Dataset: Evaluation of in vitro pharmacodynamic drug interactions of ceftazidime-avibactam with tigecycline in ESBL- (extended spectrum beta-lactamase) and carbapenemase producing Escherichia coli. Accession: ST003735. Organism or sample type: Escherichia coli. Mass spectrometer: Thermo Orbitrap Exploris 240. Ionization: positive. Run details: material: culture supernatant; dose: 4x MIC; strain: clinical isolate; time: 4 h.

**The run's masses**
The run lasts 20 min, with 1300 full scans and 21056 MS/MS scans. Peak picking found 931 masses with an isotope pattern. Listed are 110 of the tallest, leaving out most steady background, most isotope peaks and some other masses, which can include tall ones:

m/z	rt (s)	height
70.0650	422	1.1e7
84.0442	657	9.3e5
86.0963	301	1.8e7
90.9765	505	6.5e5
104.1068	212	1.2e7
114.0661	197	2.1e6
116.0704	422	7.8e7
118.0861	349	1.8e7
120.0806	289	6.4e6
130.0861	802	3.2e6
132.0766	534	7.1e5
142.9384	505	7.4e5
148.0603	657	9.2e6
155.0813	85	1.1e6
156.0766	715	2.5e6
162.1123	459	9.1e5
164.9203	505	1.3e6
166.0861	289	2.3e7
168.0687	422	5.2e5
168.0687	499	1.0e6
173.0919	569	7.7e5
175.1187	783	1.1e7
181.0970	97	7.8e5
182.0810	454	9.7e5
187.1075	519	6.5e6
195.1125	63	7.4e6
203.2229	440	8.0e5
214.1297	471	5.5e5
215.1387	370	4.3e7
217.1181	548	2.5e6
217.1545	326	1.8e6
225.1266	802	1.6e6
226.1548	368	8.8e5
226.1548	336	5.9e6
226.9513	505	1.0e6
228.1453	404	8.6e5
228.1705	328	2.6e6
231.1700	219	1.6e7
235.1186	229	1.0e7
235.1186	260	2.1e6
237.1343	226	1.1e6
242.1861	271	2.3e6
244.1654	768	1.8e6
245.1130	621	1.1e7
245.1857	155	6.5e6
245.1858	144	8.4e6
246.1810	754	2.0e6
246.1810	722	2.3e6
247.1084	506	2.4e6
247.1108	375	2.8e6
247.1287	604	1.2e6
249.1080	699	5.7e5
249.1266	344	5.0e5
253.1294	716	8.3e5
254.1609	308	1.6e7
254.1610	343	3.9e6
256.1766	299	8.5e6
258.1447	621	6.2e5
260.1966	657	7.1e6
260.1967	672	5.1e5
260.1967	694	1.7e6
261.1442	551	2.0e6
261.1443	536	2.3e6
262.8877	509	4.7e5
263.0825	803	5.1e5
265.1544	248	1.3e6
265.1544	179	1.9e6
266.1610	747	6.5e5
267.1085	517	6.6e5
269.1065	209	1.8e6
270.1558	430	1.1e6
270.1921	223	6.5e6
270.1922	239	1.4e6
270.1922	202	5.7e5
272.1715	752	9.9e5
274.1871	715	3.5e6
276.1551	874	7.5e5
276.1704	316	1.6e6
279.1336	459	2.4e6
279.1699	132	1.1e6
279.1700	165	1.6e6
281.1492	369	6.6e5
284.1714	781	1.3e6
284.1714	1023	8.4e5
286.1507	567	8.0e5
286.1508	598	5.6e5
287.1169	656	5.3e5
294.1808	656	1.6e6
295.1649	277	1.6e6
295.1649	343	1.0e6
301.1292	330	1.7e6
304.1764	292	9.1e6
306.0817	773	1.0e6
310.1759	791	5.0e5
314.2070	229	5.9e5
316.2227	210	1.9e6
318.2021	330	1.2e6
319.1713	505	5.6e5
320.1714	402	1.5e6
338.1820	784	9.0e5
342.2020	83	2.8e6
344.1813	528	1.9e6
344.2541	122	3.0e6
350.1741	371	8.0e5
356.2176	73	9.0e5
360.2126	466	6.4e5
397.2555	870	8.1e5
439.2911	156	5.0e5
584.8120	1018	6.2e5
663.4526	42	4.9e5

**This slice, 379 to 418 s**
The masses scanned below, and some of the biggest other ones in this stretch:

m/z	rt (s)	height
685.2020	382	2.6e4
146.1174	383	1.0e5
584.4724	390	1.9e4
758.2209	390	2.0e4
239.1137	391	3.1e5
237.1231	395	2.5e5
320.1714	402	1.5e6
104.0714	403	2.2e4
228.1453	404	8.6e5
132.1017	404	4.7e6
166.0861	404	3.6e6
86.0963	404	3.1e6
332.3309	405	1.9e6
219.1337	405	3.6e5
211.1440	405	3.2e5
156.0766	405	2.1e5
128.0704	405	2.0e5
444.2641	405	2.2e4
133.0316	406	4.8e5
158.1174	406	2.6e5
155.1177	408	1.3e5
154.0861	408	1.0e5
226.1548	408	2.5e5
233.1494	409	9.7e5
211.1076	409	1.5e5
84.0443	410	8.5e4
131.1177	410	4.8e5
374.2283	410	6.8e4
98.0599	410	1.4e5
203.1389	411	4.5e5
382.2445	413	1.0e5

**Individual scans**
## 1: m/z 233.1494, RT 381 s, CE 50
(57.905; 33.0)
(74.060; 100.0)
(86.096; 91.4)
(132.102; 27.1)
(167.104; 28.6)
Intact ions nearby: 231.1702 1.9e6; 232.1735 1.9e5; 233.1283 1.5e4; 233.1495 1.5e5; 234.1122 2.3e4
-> Ion C10H21N2O4+, likely [M+H]+ of C10H20N2O4; structure open.
Annotated peaks:
132.102 C6H14NO2+
86.096 C5H12N+
74.060 C3H8NO+

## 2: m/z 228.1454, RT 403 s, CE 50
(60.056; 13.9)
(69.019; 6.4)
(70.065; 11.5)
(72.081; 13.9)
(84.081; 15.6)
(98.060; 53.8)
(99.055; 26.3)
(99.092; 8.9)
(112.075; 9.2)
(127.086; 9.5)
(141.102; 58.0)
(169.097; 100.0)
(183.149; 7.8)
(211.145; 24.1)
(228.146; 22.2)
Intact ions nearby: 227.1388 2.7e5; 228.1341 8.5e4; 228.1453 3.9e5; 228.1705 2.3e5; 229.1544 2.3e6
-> Ion C9H18N5O2+, likely [M+H]+ of C9H17N5O2; structure open.
Annotated peaks:
228.146 C9H18N5O2+ precursor
169.097 C8H13N2O2+ (loss of CH5N3)
141.102 C7H13N2O+ (loss of C2H5N3O)
127.086 C6H11N2O+
112.075 C6H10NO+
99.092 C5H11N2+
99.055 C4H7N2O+
98.060 C5H8NO+
84.081 C5H10N+
72.081 C4H10N+
70.065 C4H8N+

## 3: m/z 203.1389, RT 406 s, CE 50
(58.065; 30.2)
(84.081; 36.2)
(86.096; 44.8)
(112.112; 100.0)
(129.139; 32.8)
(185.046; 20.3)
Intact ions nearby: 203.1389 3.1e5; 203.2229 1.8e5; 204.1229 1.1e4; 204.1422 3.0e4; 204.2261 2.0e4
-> Ion C9H19N2O3+, likely [M+H]+ of C9H18N2O3; structure open.
Annotated peaks:
129.139 C7H17N2+ (loss of C2H2O3)
112.112 C7H14N+ (loss of C2H5NO3)
86.096 C5H12N+
84.081 C5H10N+
58.065 C3H8N+

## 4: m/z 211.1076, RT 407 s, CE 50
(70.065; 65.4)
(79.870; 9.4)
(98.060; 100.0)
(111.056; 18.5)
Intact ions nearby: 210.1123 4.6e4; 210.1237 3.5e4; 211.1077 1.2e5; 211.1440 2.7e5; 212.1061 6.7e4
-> Ion formula C10H15N2O3+; adduct and structure open.
Annotated peaks:
111.056 C5H7N2O+
98.060 C5H8NO+
70.065 C4H8N+

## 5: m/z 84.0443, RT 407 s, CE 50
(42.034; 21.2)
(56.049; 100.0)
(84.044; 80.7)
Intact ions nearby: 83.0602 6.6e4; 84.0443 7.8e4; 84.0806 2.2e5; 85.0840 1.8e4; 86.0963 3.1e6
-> Ion formula C4H6NO+; adduct and structure open.
Annotated peaks:
84.044 C4H6NO+ precursor
56.049 C3H6N+ (loss of CO)
42.034 C2H4N+ (loss of C2H2O)

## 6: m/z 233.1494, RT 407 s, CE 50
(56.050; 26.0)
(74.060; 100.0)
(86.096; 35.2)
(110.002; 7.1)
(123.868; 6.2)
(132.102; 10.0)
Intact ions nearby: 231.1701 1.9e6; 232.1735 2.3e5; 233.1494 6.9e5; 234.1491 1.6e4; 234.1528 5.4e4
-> Ion C10H21N2O4+, likely [M+H]+ of C10H20N2O4; structure open.
Annotated peaks:
132.102 C6H14NO2+
86.096 C5H12N+
74.060 C3H8NO+
56.050 C3H6N+

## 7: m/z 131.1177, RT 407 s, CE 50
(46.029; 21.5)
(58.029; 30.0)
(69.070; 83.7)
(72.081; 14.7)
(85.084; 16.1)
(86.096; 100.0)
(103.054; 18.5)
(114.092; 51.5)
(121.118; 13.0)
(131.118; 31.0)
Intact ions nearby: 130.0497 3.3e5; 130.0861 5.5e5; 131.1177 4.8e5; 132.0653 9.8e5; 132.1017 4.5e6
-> Ion C6H15N2O+, likely [M+H]+ of C6H14N2O; structure open.
Annotated peaks:
131.118 C6H15N2O+ precursor
114.092 C6H12NO+ (loss of NH3)
86.096 C5H12N+ (loss of CH3NO)
72.081 C4H10N+ (loss of C2H5NO)
69.070 C5H9+ (loss of CH6N2O)
58.029 C2H4NO+ (loss of C4H11N)
46.029 CH4NO+ (loss of C5H11N)
Structure candidates for C6H14N2O [M+H]+, most likely first:
0.45 N-(5-aminopentyl)formamide, NCCCCCNC=O
0.55 not listed

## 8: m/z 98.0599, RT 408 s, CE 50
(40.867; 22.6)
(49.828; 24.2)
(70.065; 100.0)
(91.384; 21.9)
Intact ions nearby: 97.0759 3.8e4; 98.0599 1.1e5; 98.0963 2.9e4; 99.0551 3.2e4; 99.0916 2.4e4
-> Tentatively Proline, O=C(O)C1CCCN1 (C5H9NO2, [M+H-H2O]+). This scan alone may not settle the call.
Annotated peaks:
70.065 C4H8N+ (loss of CO)
Structure candidates for C5H9NO2 [M+H-H2O]+, most likely first:
0.53 Proline, O=C(O)C1CCCN1
0.47 not listed

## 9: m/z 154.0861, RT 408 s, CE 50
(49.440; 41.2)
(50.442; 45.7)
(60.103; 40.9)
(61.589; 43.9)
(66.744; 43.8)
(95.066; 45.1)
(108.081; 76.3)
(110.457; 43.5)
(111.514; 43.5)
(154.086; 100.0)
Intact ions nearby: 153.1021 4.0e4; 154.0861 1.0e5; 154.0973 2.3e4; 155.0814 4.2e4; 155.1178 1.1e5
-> Ion formula probably C8H12NO2+. Another ion of the same compound would help confirm this. Some main peaks are unassigned, so the spectrum may be mixed.

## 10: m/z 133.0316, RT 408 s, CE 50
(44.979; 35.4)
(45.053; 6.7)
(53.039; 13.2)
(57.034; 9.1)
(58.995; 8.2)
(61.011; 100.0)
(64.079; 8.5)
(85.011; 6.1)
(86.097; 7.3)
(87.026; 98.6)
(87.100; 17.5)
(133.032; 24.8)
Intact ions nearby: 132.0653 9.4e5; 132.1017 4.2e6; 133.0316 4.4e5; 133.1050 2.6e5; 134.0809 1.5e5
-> Ion formula C5H9O2S+; adduct and structure open.
Annotated peaks:
133.032 C5H9O2S+ precursor
87.026 C4H7S+ (loss of CH2O2)
85.011 C4H5S+ (loss of CH4O2)
61.011 C2H5S+ (loss of C3H4O2)
58.995 C2H3S+ (loss of C3H6O2)
57.034 C3H5O+ (loss of C2H4OS)
53.039 C4H5+ (loss of CH4O2S)
44.979 CHS+ (loss of C4H8O2)

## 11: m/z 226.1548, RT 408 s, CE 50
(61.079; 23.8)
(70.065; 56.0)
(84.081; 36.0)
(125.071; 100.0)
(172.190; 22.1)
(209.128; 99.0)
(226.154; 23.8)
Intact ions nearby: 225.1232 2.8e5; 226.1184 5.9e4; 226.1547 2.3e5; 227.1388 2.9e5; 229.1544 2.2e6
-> Ion C11H20N3O2+, likely [M+H]+ of C11H19N3O2; structure open.
Annotated peaks:
226.154 C11H20N3O2+ precursor
209.128 C11H17N2O2+ (loss of NH3)
125.071 C6H9N2O+
84.081 C5H10N+
70.065 C4H8N+

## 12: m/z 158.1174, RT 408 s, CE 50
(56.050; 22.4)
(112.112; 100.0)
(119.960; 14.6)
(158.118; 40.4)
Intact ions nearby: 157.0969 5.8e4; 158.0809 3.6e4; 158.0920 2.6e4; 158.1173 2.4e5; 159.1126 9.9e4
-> Ion formula C8H16NO2+; adduct and structure open.
Annotated peaks:
158.118 C8H16NO2+ precursor
112.112 C7H14N+ (loss of CH2O2)
56.050 C3H6N+

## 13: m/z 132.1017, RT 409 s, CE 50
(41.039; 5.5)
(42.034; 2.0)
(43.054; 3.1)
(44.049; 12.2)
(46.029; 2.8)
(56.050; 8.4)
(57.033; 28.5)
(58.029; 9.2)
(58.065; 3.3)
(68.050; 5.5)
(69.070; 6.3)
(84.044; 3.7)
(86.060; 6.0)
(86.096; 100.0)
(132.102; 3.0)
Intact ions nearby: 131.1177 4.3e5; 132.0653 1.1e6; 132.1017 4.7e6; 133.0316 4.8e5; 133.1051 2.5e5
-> Ion formula C6H14NO2+; adduct and structure open. May be an in-source fragment.
Annotated peaks:
132.102 C6H14NO2+ precursor
86.096 C5H12N+ (loss of CH2O2)
86.060 C4H8NO+ (loss of C2H6O)
69.070 C5H9+ (loss of CH5NO2)
68.050 C4H6N+
58.029 C2H4NO+ (loss of C4H10O)
57.033 C3H5O+ (loss of C3H9NO)
56.050 C3H6N+ (loss of C3H8O2)
44.049 C2H6N+ (loss of C4H8O2)
41.039 C3H5+ (loss of C3H9NO2)

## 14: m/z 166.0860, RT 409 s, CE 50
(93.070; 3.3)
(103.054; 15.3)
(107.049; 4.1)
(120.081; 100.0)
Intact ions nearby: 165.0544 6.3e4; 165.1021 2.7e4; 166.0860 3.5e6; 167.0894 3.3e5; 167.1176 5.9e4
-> [M+H]+, C9H11NO2, NC(Cc1ccccc1)C(=O)O, Phenylalanine [level 2] No standard was run, so an isomer is possible.
Annotated peaks:
120.081 C8H10N+ (loss of CH2O2)
107.049 C7H7O+ (loss of C2H5NO)
103.054 C8H7+ (loss of CH5NO2)
93.070 C7H9+ (loss of C2H3NO2)

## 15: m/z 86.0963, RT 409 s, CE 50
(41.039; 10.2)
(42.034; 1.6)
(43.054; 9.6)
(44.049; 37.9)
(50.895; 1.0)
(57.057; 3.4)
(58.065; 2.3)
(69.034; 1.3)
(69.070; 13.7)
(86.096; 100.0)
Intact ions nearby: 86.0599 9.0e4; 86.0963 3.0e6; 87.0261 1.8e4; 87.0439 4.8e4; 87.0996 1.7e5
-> Ion formula C5H12N+; adduct and structure open. May be an in-source fragment.
Annotated peaks:
86.096 C5H12N+ precursor
69.070 C5H9+ (loss of NH3)
58.065 C3H8N+ (loss of C2H4)
44.049 C2H6N+ (loss of C3H6)
43.054 C3H7+ (loss of C2H5N)
42.034 C2H4N+ (loss of C3H8)
41.039 C3H5+ (loss of C2H7N)

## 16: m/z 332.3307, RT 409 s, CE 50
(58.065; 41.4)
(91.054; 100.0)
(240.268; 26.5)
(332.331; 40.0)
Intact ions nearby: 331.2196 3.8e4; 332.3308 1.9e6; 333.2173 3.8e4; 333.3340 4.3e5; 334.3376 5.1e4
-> Ion formula C23H42N+; adduct and structure open.
Annotated peaks:
332.331 C23H42N+ precursor
240.268 C16H34N+ (loss of C7H8)
91.054 C7H7+
58.065 C3H8N+

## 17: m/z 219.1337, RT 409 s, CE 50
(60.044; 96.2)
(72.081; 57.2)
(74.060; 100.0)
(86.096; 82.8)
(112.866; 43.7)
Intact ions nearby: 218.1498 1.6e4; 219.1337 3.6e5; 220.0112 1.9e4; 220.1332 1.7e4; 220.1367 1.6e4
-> Ion C9H19N2O4+, likely [M+H]+ of C9H18N2O4; structure open.
Annotated peaks:
86.096 C5H12N+
74.060 C3H8NO+
72.081 C4H10N+
60.044 C2H6NO+

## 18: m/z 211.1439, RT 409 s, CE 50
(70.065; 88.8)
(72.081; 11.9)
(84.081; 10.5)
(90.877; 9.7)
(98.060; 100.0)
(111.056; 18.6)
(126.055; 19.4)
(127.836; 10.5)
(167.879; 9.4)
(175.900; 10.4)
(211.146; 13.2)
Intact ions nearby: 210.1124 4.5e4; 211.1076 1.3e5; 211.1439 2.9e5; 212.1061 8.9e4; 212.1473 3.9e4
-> Ion formula C11H19N2O2+; adduct and structure open.
Annotated peaks:
211.146 C11H19N2O2+ precursor
126.055 C6H8NO2+ (loss of C5H11N)
111.056 C5H7N2O+
98.060 C5H8NO+
84.081 C5H10N+
72.081 C4H10N+
70.065 C4H8N+

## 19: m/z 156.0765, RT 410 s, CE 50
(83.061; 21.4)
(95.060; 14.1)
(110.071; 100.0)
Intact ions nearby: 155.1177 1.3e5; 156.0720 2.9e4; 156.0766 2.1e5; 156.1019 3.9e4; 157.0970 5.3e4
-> Best structure, with high confidence: histidine, NC(Cc1c[nH]cn1)C(=O)O (C6H9N3O2, [M+H]+). Class: Carboxylic acids and derivatives.
Annotated peaks:
110.071 C5H8N3+ histidine immonium
95.060 C5H7N2+ (loss of CH3NO2)
83.061 C4H7N2+ (*Cc1c[nH]cn1)
Structure candidates for C6H9N3O2 [M+H]+, most likely first:
0.95 histidine, NC(Cc1c[nH]cn1)C(=O)O
0.05 not listed

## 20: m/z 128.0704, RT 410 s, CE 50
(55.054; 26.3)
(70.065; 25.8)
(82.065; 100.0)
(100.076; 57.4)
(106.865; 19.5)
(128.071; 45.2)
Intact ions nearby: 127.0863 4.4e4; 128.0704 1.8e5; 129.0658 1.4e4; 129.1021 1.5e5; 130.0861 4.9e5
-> Ion C6H10NO2+, likely [M+H]+ of C6H9NO2; structure open.
Annotated peaks:
128.071 C6H10NO2+ precursor
100.076 C5H10NO+ (loss of CO)
82.065 C5H8N+ (loss of CH2O2)
70.065 C4H8N+ (loss of C2H2O2)
55.054 C4H7+ (loss of C2H3NO2)

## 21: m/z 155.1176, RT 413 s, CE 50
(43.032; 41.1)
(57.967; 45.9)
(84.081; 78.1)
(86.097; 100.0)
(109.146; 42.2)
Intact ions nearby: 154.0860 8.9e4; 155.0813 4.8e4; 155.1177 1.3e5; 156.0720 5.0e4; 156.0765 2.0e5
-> Ion formula C8H15N2O+; adduct and structure open.
Annotated peaks:
86.097 C5H12N+ (loss of C3H3NO)
84.081 C5H10N+ (loss of C3H5NO)

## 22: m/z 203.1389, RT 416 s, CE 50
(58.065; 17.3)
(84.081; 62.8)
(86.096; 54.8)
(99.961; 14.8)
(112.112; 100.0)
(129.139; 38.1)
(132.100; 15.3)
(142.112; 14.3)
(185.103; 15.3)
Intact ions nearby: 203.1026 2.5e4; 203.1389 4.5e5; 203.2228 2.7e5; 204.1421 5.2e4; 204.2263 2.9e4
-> Ion formula C9H19N2O3+; adduct and structure open.
Annotated peaks:
129.139 C7H17N2+ (loss of C2H2O3)
112.112 C7H14N+ (loss of C2H5NO3)
86.096 C5H12N+
84.081 C5H10N+
58.065 C3H8N+

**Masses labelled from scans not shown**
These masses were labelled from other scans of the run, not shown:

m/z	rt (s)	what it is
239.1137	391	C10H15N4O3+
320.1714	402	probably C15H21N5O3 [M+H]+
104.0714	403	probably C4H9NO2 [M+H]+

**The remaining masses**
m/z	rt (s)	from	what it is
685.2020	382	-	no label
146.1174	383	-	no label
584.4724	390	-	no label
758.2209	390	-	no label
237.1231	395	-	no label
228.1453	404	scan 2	probably C9H17N5O2 [M+H]+
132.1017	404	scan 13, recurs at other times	C6H14NO2+ (perhaps background, or a peak's tail)
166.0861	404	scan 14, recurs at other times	putatively Phenylalanine, C9H11NO2 [M+H]+ (perhaps background, or a peak's tail)
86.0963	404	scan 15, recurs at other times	C5H12N+ (perhaps background, or a peak's tail)
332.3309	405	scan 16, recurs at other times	C23H42N+ (perhaps background, or a peak's tail)
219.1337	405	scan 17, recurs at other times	probably C9H18N2O4 [M+H]+ (perhaps background, or a peak's tail)
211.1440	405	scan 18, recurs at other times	C11H19N2O2+ (perhaps background, or a peak's tail)
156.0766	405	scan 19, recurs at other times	histidine, C6H9N3O2 [M+H]+ (perhaps background, or a peak's tail)
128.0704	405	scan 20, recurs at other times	probably C6H9NO2 [M+H]+ (perhaps background, or a peak's tail)
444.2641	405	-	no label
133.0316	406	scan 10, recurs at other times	C5H9O2S+ (perhaps background, or a peak's tail)
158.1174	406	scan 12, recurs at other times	C8H16NO2+ (perhaps background, or a peak's tail)
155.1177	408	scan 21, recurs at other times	C8H15N2O+ (perhaps background, or a peak's tail)
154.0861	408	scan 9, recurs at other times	tentatively C8H12NO2+ (the spectrum may be mixed) (perhaps background, or a peak's tail)
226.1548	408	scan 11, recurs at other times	probably C11H19N3O2 [M+H]+ (perhaps background, or a peak's tail)
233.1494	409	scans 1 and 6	probably C10H20N2O4 [M+H]+
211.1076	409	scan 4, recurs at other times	C10H15N2O3+ (perhaps background, or a peak's tail)
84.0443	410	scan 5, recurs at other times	C4H6NO+ (perhaps background, or a peak's tail)
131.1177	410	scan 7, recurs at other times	probably C6H14N2O [M+H]+ (perhaps background, or a peak's tail)
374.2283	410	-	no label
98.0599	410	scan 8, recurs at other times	tentatively Proline, C5H9NO2 [M+H-H2O]+ (perhaps background, or a peak's tail)
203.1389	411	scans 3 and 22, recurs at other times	probably C9H18N2O3 [M+H]+ (perhaps background, or a peak's tail)
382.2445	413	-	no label